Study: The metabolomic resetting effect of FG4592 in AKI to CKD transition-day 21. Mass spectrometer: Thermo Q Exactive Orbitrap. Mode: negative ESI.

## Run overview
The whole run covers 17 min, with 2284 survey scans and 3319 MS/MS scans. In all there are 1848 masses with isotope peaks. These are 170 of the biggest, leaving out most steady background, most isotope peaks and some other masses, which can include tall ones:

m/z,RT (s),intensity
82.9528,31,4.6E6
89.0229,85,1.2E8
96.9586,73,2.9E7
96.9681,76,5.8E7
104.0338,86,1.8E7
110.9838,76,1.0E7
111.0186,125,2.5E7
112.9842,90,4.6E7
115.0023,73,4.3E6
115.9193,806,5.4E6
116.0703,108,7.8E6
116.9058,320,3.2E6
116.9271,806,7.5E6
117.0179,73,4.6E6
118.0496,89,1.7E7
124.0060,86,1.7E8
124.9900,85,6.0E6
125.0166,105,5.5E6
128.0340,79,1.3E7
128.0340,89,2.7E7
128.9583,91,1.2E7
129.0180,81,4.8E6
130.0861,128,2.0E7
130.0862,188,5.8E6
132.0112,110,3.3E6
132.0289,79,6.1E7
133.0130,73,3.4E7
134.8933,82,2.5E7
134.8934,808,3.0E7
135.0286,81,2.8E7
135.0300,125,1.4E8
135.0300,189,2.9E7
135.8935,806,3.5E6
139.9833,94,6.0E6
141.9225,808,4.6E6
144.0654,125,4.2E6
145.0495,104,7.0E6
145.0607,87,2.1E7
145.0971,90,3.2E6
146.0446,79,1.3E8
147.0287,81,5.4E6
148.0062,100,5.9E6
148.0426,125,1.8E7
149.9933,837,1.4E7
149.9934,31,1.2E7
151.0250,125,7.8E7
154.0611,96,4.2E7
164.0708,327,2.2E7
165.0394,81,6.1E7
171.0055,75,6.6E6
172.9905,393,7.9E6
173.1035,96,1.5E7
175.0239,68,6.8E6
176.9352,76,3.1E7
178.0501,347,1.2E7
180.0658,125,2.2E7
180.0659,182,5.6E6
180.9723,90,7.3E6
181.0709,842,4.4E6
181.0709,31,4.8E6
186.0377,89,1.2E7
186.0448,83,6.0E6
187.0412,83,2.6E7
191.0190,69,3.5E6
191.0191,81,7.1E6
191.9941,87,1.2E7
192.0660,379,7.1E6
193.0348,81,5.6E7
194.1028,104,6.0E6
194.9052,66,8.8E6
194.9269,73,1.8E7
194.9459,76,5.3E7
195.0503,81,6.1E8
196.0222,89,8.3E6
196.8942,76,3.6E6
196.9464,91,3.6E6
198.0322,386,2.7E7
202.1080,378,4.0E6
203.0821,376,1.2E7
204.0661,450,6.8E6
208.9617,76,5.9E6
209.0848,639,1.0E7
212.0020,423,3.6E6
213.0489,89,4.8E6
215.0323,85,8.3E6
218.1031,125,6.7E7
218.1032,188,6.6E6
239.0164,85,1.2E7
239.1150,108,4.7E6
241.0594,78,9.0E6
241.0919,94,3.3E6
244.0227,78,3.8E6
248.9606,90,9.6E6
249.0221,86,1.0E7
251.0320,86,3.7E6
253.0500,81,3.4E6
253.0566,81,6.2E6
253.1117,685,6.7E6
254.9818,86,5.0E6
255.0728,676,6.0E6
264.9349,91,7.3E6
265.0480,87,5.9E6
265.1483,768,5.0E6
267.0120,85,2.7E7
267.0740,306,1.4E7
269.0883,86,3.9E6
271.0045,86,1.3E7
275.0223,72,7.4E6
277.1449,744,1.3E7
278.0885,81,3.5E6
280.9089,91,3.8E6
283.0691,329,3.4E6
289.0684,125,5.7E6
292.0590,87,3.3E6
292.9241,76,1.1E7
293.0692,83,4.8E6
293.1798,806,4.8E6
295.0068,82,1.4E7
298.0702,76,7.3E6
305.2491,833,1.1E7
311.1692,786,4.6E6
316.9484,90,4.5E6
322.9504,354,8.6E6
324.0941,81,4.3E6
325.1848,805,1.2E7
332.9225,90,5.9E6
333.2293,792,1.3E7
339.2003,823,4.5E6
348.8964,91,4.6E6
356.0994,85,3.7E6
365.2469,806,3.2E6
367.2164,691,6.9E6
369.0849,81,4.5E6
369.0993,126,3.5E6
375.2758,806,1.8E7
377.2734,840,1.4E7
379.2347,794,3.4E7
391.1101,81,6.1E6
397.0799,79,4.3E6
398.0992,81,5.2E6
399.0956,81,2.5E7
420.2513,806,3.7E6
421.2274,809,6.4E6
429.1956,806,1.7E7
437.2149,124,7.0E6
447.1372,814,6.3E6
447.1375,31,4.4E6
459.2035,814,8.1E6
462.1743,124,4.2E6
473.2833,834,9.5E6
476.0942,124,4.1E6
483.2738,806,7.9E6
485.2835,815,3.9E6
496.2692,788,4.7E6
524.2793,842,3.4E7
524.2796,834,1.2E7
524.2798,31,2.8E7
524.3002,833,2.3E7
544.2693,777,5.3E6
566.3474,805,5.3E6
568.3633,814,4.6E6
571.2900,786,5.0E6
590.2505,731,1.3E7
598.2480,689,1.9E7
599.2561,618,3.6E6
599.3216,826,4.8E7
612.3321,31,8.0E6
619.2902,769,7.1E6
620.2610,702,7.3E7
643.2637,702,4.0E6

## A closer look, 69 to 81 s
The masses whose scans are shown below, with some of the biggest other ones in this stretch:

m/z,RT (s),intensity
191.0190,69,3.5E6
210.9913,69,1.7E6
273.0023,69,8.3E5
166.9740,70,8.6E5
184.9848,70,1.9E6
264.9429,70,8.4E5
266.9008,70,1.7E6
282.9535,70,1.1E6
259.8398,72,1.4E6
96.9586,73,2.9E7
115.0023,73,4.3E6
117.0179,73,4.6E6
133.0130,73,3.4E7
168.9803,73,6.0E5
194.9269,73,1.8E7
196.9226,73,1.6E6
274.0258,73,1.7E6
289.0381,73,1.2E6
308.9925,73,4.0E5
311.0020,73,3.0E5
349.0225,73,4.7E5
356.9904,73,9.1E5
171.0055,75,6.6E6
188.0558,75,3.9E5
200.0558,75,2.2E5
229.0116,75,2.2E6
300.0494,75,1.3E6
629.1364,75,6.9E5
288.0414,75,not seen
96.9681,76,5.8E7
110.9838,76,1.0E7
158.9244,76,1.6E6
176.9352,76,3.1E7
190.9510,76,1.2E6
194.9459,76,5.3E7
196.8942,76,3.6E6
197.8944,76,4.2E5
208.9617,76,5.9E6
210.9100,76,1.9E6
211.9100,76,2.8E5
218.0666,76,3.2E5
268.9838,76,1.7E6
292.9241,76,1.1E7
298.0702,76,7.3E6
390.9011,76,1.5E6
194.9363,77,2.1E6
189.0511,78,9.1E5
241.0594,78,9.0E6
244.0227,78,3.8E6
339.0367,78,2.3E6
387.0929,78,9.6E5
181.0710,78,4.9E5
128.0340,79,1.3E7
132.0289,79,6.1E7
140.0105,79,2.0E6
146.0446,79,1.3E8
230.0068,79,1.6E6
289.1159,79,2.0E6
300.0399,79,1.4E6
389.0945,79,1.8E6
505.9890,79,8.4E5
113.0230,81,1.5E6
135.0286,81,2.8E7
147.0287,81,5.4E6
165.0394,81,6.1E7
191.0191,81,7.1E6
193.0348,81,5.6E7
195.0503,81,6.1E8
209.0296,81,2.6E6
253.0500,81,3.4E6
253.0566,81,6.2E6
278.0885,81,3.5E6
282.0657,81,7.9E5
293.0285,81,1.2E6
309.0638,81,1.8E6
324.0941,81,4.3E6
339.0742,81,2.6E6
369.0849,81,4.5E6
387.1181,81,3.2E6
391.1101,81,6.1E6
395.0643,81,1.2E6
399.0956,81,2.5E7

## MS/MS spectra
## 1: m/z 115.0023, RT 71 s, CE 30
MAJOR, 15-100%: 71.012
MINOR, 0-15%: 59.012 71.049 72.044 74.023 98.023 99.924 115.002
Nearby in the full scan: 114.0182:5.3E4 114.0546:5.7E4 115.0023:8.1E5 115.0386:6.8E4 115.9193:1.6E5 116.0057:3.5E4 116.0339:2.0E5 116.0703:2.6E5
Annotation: Likely formula C4H4O4 ([M-H]-, ion C4H3O4-). This scan alone may not settle the call.
Peak assignments: 115.002: C4H3O4- precursor; 71.012: C3H3O2- loss of CO2
Possible structures for C4H4O4 [M-H]- (probability): Fumaric acid, O=C(O)C=CC(=O)O: 0.29; 3-hydroxy-4-oxobut-2-enoic acid, O=CC(O)=CC(=O)O: 0.06; 2-oxooxetane-3-carboxylic acid, O=C(O)C1COC1=O: 0.03; something else: 0.62

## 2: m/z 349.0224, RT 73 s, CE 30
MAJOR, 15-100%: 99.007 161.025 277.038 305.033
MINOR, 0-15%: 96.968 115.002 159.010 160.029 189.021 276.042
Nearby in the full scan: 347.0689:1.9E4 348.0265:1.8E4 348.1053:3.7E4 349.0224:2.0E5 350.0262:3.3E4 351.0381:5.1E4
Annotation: Precursor loses CO2 to 305.033. Low-mass fragments fit 115.002 C4H3O4-. Formula: undetermined. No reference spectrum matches.

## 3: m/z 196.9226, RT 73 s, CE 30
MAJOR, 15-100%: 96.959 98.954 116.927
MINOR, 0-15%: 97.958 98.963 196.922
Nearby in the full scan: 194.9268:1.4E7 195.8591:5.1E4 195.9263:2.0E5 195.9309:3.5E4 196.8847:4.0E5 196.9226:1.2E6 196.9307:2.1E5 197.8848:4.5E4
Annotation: Likely inorganic or metal-containing ion.

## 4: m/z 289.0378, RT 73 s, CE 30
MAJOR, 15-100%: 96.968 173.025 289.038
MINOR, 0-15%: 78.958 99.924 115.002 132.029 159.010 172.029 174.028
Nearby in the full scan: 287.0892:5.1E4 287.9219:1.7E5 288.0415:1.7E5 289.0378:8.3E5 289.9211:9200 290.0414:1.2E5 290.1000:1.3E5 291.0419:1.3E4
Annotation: Candidate ion formulas, none certain: C13H10N2O4P-, score 0.18. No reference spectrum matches.

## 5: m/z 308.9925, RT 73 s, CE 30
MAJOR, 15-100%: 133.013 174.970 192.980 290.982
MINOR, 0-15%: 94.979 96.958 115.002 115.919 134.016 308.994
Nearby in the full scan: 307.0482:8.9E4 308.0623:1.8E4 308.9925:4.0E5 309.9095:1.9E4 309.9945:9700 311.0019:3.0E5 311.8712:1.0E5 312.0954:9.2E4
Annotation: Precursor loses H2O to 290.982. Candidate ion formulas, none certain: C9H9O10S-, score 0.56. Top candidate: [M-H]- of C9H10O10S. If C9H9O10S-: assigned ions: 290.982 C9H7O9S-, 192.980 C5H5O6S-, 133.013 C4H5O5-, 115.002 C4H3O4-, 96.958 HO4S-, 94.979 CH3O3S-. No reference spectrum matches.

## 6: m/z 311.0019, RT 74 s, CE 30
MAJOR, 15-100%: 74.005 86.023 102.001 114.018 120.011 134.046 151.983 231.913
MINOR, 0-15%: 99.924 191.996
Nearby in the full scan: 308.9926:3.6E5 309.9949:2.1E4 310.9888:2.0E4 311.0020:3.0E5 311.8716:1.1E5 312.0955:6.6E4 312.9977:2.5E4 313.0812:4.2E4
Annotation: Tentatively NC(CSSCC(NC(=O)C(=O)O)C(=O)O)C(=O)O (C8H12N2O7S2, [M-H]-). Likely class: Carboxylic acids and derivatives.
Peak assignments: 191.996: C5H6NO5S-; 134.046: C4H8NO4-; 120.011: C3H6NO2S-; 114.018: C4H4NO3-; 102.001: C3H4NOS-; 86.023: C3H4NO2-; 74.005: C2H4NS-
Possible structures for C8H12N2O7S2 [M-H]- (probability): NC(CSSCC(NC(=O)C(=O)O)C(=O)O)C(=O)O: 0.50; NC(CSSCC(N)C(=O)OC(=O)O)C(=O)OC=O: 0.04; NC(CSSC(C(=O)C(=O)O)C(N)C(=O)O)C(=O)O (in silico): 0.03; something else: 0.43

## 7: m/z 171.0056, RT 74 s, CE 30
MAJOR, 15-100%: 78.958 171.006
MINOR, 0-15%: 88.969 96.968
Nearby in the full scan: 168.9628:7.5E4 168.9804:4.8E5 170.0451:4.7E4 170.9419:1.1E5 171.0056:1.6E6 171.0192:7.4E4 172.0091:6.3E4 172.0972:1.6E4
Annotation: Likely formula C3H9O6P ([M-H]-, ion C3H8O6P-).
Peak assignments: 171.006: C3H8O6P- precursor; 96.968: H2O4P- loss of C3H6O2; 78.958: O3P- loss of C3H8O3
Possible structures for C3H9O6P [M-H]- (probability): Glycerol 3-phosphate, O=P(O)(O)OCC(O)CO: 0.14; Glycerol 2-phosphate, O=P(O)(O)OC(CO)CO: 0.06; 1,1-dihydroxypropan-2-yl dihydrogen phosphate, CC(OP(=O)(O)O)C(O)O: 0.05; something else: 0.75

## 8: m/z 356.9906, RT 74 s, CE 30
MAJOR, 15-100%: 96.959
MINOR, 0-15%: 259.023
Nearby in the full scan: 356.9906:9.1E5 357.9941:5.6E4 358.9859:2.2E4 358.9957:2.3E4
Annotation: Likely inorganic or metal-containing ion. This scan alone may not settle the call.

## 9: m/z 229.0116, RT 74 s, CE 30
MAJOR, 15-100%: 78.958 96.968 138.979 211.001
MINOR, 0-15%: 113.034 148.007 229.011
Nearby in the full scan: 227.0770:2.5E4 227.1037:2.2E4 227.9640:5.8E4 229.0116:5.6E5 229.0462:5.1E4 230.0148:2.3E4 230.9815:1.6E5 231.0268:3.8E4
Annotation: Tentatively Ribose-5-phosphate, O=CC(O)C(O)C(O)COP(=O)(O)O (C5H11O8P, [M-H]-).
Peak assignments: 229.011: C5H10O8P- precursor; 211.001: C5H8O7P- loss of H2O; 138.979: C2H4O5P- loss of C3H6O3; 96.968: H2O4P-; 78.958: O3P-
Possible structures for C5H11O8P [M-H]- (probability): Ribose-5-phosphate, O=CC(O)C(O)C(O)COP(=O)(O)O: 0.57; Ribose 5-phosphate, O=P(O)(O)OCC1OC(O)C(O)C1O: 0.08; something else: 0.35

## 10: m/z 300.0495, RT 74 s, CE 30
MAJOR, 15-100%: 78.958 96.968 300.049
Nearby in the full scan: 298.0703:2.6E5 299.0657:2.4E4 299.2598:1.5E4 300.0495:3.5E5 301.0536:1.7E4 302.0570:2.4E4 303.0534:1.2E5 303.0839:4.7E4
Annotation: Tentatively N-Acetyl-D-Glucosamine 6-Phosphate, CC(=O)NC1C(O)OC(COP(=O)(O)O)C(O)C1O (C8H16NO9P, [M-H]-). Likely class: Organooxygen compounds.
Peak assignments: 300.049: C8H15NO9P- precursor; 96.968: H2O4P-; 78.958: O3P-
Possible structures for C8H16NO9P [M-H]- (probability): N-Acetyl-D-Glucosamine 6-Phosphate, CC(=O)NC1C(O)OC(COP(=O)(O)O)C(O)C1O: 0.61; CC(=O)NC(C=O)C(O)C(O)C(O)COP(=O)(O)O: 0.07; something else: 0.32

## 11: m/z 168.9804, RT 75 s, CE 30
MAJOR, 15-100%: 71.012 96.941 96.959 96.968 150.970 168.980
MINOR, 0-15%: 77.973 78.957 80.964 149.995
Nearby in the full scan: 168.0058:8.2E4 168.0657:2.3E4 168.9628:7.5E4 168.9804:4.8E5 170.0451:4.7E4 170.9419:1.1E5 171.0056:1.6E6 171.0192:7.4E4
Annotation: Likely formula C3H6O6S ([M-H]-, ion C3H5O6S-).
Peak assignments: 168.980: C3H5O6S- precursor; 150.970: C3H3O5S- loss of H2O; 96.959: HO4S- loss of C3H4O2; 80.964: HO3S- loss of C3H4O3; 71.012: C3H3O2- loss of H2O4S
Possible structures for C3H6O6S [M-H]- (probability): (1-hydroxy-3-oxopropan-2-yl) hydrogen sulfate, O=CC(CO)OS(=O)(=O)O: 0.30; 3-sulfolactic acid, O=C(O)C(O)CS(=O)(=O)O: 0.08; (2-hydroxy-3-oxopropyl) hydrogen sulfate, O=CC(O)COS(=O)(=O)O (in silico): 0.05; something else: 0.57

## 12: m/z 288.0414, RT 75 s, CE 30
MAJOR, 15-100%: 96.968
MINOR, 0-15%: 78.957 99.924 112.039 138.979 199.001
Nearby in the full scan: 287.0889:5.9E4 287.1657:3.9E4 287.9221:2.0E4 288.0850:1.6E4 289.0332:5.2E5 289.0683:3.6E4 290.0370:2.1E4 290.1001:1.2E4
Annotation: Likely inorganic or metal-containing ion.

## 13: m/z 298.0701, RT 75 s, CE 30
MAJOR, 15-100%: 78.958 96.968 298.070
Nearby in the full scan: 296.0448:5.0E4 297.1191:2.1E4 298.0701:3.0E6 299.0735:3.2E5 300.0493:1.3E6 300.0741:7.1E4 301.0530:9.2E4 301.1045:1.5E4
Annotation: Likely Phosphopantothenic acid, CC(C)(COP(=O)(O)O)C(O)C(=O)NCCC(=O)O (C9H18NO8P, [M-H]-). Likely class: Carboxylic acids and derivatives.
Peak assignments: 96.968: H2O4P- dihydrogen phosphate; 78.958: O3P- metaphosphate
Possible structures for C9H18NO8P [M-H]- (probability): Phosphopantothenic acid, CC(C)(COP(=O)(O)O)C(O)C(=O)NCCC(=O)O: 0.74; CC(NC(=O)C(O)C(C)(C)COP(=O)(O)O)C(=O)O: 0.03; something else: 0.23

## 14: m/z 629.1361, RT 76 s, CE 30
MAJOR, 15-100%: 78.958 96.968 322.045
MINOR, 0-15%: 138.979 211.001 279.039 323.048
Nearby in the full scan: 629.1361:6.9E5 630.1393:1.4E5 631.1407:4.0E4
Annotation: Candidate ion formulas, none certain: C37H26O8P-, score 0.31; C19H34O21P-, score 0.31; C20H30N4O17P-, score 0.10. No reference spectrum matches.

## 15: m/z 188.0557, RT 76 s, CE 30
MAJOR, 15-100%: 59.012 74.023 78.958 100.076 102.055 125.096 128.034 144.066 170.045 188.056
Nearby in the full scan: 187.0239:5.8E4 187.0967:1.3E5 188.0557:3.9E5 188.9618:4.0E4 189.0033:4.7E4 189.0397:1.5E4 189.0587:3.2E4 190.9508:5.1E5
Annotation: Composition C7H10NO5-; not identified further. Likely class: Carboxylic acids and derivatives.
Peak assignments: 188.056: C7H10NO5- precursor; 170.045: C7H8NO4- loss of H2O; 144.066: C6H10NO3- loss of CO2; 128.034: C5H6NO3- loss of C2H4O2; 102.055: C4H8NO2- loss of C3H2O3; 100.076: C5H10NO- loss of C2O4; 74.023: C2H4NO2-; 59.012: C2H3O2-

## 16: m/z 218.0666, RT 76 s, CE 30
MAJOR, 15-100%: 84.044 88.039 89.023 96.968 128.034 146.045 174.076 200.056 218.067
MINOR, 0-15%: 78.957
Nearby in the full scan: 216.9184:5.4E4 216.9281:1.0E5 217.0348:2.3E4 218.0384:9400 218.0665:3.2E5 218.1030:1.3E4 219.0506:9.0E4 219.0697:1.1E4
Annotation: Composition C8H12NO6-; not identified further. Likely class: Carboxylic acids and derivatives.
Peak assignments: 218.067: C8H12NO6- precursor; 200.056: C8H10NO5- loss of H2O; 174.076: C7H12NO4- loss of CO2; 146.045: C5H8NO4- loss of C3H4O2; 128.034: C5H6NO3- loss of C3H6O3; 89.023: C3H5O3-; 88.039: C3H6NO2-; 84.044: C4H6NO-

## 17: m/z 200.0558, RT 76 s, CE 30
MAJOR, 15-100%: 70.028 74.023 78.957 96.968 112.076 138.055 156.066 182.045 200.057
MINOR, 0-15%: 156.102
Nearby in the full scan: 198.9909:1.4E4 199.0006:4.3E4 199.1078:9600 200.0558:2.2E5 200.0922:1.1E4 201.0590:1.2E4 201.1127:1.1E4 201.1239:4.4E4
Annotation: Appears at about the same time as scan 16, whose fragments include this mass, so it may be a piece broken off in the ion source. Going by this scan only: Composition C8H10NO5-; not identified further. Likely class: Carboxylic acids and derivatives.
Peak assignments: 182.045: C8H8NO4- loss of H2O; 156.066: C7H10NO3- loss of CO2; 138.055: C7H8NO2- loss of CH2O3; 112.076: C6H10NO- loss of C2O4; 74.023: C2H4NO2-; 70.028: C3H4NO-

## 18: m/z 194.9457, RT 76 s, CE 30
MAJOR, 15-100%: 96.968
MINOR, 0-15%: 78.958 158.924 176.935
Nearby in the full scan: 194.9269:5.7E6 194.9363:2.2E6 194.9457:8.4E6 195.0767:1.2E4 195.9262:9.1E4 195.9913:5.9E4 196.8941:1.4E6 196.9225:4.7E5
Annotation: Likely inorganic or metal-containing ion.

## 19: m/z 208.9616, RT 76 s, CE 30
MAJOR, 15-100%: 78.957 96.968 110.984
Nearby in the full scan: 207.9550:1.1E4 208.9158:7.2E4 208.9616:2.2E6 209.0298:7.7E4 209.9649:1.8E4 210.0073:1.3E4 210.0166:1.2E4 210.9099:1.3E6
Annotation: Likely inorganic or metal-containing ion.

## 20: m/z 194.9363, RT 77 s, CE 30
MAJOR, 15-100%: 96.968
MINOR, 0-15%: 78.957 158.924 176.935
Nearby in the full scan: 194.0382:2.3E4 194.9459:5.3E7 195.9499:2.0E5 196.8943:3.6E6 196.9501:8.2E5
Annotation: Likely inorganic or metal-containing ion. The spectrum may be mixed.

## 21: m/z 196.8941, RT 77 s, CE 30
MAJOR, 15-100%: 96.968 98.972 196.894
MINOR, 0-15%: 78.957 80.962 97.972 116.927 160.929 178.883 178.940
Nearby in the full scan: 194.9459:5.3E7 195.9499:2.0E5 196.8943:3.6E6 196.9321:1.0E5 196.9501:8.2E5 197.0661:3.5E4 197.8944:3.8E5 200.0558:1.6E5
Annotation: Likely inorganic or metal-containing ion.

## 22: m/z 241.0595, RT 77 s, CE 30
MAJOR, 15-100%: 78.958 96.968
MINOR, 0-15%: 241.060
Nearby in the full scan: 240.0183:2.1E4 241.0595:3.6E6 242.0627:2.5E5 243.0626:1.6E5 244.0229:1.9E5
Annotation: Likely formula C6H15N2O6P ([M-H]-, ion C6H14N2O6P-).
Peak assignments: 241.060: C6H14N2O6P- precursor; 96.968: H2O4P-; 78.958: O3P-
Possible structures for C6H15N2O6P [M-H]- (probability): NCCCNC(COP(=O)(O)O)C(=O)O (in silico): 0.06; 5-phosphonooxy-lysine, NCC(CCC(N)C(=O)O)OP(=O)(O)O: 0.05; something else: 0.89

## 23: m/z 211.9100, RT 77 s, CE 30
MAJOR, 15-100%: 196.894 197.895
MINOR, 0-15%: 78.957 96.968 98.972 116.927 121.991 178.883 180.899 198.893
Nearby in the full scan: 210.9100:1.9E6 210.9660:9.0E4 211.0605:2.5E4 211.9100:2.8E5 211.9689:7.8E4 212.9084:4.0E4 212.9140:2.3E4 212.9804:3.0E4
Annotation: Likely inorganic or metal-containing ion.

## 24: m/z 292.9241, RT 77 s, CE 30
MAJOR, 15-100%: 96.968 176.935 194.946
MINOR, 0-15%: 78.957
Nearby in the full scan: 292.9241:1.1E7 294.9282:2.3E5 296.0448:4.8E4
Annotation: Likely inorganic or metal-containing ion.

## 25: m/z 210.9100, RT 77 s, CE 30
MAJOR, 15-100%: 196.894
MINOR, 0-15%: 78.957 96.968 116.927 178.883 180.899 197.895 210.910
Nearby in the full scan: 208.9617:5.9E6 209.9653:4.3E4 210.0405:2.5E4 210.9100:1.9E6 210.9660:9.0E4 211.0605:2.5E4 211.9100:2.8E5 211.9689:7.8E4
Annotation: Likely inorganic or metal-containing ion.

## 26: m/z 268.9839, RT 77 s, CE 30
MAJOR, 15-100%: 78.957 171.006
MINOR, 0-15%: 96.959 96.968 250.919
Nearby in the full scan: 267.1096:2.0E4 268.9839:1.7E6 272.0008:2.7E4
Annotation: Likely inorganic or metal-containing ion.

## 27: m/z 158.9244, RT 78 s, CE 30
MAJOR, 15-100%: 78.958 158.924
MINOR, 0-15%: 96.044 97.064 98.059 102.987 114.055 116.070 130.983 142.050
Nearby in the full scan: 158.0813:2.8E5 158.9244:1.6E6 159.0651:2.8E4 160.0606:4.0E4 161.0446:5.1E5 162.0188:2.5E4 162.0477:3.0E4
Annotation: Tentative composition CH3O3S3-. This spectrum alone may not be enough to confirm it.

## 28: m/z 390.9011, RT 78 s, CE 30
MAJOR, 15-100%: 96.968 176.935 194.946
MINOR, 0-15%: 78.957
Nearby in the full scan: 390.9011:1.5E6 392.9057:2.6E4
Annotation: Likely inorganic or metal-containing ion.

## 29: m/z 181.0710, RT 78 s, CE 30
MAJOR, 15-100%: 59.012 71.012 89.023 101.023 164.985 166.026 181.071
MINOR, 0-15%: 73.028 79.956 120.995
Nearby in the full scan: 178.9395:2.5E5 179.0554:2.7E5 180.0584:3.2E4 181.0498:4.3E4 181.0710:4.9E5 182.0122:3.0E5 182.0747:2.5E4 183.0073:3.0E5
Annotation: [M-H]- of C6H14O6; a weak lead is Mannitol, OCC(O)C(O)C(O)C(O)CO or something close to it. Likely class: Organooxygen compounds.
Peak assignments: 181.071: C6H13O6- precursor; 101.023: C4H5O3-; 89.023: C3H5O3- loss of C3H8O3; 73.028: C3H5O2-; 71.012: C3H3O2-; 59.012: C2H3O2-

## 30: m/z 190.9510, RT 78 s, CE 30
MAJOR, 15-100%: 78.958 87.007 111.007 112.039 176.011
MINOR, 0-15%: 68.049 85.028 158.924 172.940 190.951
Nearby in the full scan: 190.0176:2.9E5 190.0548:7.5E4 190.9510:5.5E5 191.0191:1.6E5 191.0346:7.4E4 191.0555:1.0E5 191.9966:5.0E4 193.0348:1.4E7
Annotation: Tentative composition CH5O7P2-.

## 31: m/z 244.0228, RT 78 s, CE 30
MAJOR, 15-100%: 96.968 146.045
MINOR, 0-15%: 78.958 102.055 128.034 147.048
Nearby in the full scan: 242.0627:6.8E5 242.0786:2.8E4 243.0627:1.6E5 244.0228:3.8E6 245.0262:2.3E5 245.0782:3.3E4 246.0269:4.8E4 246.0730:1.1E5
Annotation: Tentative composition C5H11NO8P-. Likely class: Carboxylic acids and derivatives.
Peak assignments: 146.045: C5H8NO4- loss of H3PO4; 128.034: C5H6NO3-; 102.055: C4H8NO2-; 96.968: H2O4P-

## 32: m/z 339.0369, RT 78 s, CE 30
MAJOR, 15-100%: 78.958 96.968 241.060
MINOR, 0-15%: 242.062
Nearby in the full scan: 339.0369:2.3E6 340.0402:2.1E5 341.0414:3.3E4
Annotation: Composition C9H16NaO10S-; not identified further. Another ion of the same compound would help confirm this. Some main peaks are unassigned, so the spectrum may be mixed.

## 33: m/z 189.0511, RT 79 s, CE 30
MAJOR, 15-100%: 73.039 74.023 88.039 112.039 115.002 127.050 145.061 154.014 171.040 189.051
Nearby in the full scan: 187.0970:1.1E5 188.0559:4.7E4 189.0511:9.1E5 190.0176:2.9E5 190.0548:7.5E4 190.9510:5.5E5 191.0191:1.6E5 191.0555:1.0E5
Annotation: [M-H]- of C6H10N2O5; probably Glycyl-dl-aspartic acid, NCC(=O)NC(CC(=O)O)C(=O)O or a near isomer. Likely class: Carboxylic acids and derivatives.
Peak assignments: 189.051: C6H9N2O5- precursor; 171.040: C6H7N2O4- loss of H2O; 154.014: C6H4NO4- loss of H2O + NH3; 145.061: C5H9N2O3- loss of CO2; 127.050: C5H7N2O2- loss of CH2O3; 115.002: C4H3O4- loss of C2H6N2O; 112.039: C5H6NO2- loss of CH3NO3; 88.039: C3H6NO2-; 74.023: C2H4NO2-; 73.039: C2H5N2O-

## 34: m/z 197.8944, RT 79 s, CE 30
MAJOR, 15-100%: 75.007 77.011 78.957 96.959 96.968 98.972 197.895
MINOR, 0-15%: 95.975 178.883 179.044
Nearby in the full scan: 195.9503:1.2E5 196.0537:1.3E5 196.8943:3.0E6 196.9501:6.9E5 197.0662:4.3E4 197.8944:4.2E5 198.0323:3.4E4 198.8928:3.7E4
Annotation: Likely inorganic or metal-containing ion. This scan alone may not settle the call.

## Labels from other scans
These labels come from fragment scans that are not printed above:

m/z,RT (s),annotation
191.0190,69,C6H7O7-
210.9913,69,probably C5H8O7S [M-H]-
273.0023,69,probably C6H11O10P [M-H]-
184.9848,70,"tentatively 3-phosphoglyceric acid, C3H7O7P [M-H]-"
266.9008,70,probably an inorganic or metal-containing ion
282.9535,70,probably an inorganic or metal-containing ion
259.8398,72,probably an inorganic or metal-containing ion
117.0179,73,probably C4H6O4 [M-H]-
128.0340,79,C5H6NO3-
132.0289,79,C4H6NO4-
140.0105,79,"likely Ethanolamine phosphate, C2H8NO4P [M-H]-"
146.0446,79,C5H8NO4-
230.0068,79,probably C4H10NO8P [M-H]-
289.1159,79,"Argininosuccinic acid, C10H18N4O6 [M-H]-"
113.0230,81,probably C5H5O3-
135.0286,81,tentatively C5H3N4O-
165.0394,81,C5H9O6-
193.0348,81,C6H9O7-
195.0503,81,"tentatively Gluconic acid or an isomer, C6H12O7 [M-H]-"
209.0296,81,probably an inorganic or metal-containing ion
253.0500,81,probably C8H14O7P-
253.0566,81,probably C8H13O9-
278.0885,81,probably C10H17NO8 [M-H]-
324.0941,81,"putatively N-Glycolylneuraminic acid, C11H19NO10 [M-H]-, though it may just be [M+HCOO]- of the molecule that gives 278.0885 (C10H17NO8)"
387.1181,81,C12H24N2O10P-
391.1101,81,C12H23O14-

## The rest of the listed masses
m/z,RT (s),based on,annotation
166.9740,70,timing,probably [M-H-H2O]- of the molecule that gives 184.9848 (tentatively 3-phosphoglyceric acid)
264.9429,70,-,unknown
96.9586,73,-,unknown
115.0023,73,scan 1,probably C4H4O4 [M-H]-
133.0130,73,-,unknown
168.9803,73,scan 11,probably C3H6O6S [M-H]-
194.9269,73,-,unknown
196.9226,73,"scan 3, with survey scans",probably an isotope peak of 194.9269
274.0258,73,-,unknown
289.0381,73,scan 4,unknown
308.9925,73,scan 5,unknown
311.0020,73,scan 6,"tentatively NC(CSSCC(NC(=O)C(=O)O)C(=O)O)C(=O)O, C8H12N2O7S2 [M-H]-"
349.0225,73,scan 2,unknown
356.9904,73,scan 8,probably an inorganic or metal-containing ion
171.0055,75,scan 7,probably C3H9O6P [M-H]-
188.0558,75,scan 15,C7H10NO5-
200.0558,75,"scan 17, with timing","C8H10NO5-, probably an in-source fragment of the molecule that gives 218.0666 (C8H12NO6-)"
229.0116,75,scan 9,"tentatively Ribose-5-phosphate, C5H11O8P [M-H]-"
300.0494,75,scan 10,"tentatively N-Acetyl-D-Glucosamine 6-Phosphate, C8H16NO9P [M-H]-"
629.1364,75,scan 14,unknown
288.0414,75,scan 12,"probably an inorganic or metal-containing ion (not in the survey scan, so doubtful)"
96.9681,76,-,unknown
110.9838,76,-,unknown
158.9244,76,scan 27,tentatively CH3O3S3-
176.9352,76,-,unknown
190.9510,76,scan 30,tentatively CH5O7P2-
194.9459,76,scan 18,probably an inorganic or metal-containing ion
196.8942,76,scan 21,probably an inorganic or metal-containing ion
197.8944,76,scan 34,probably an inorganic or metal-containing ion
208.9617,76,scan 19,probably an inorganic or metal-containing ion
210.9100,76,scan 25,probably an inorganic or metal-containing ion
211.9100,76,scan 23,probably an inorganic or metal-containing ion
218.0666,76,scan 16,C8H12NO6-
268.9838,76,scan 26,probably an inorganic or metal-containing ion
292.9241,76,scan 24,probably an inorganic or metal-containing ion
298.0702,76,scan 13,"likely Phosphopantothenic acid, C9H18NO8P [M-H]-"
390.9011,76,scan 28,probably an inorganic or metal-containing ion
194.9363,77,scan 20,probably an inorganic or metal-containing ion
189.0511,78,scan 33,"likely Glycyl-dl-aspartic acid or an isomer, C6H10N2O5 [M-H]-"
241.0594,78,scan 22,probably C6H15N2O6P [M-H]-
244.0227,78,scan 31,tentatively C5H11NO8P-
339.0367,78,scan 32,probably C9H16NaO10S- (the spectrum may be mixed)
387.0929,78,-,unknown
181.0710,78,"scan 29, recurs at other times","tentatively Mannitol or an isomer, C6H14O6 [M-H]- (perhaps background, or a peak's tail)"
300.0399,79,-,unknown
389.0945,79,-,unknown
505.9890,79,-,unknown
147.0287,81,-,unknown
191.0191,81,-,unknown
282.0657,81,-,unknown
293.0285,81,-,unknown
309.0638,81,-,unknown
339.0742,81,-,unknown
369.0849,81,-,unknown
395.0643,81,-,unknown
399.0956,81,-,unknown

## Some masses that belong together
- At 70 s, 2 masses probably come from one molecule, tentatively 3-phosphoglyceric acid (C3H7O7P): 184.9848 [M-H]- and 166.9740 [M-H-H2O]-.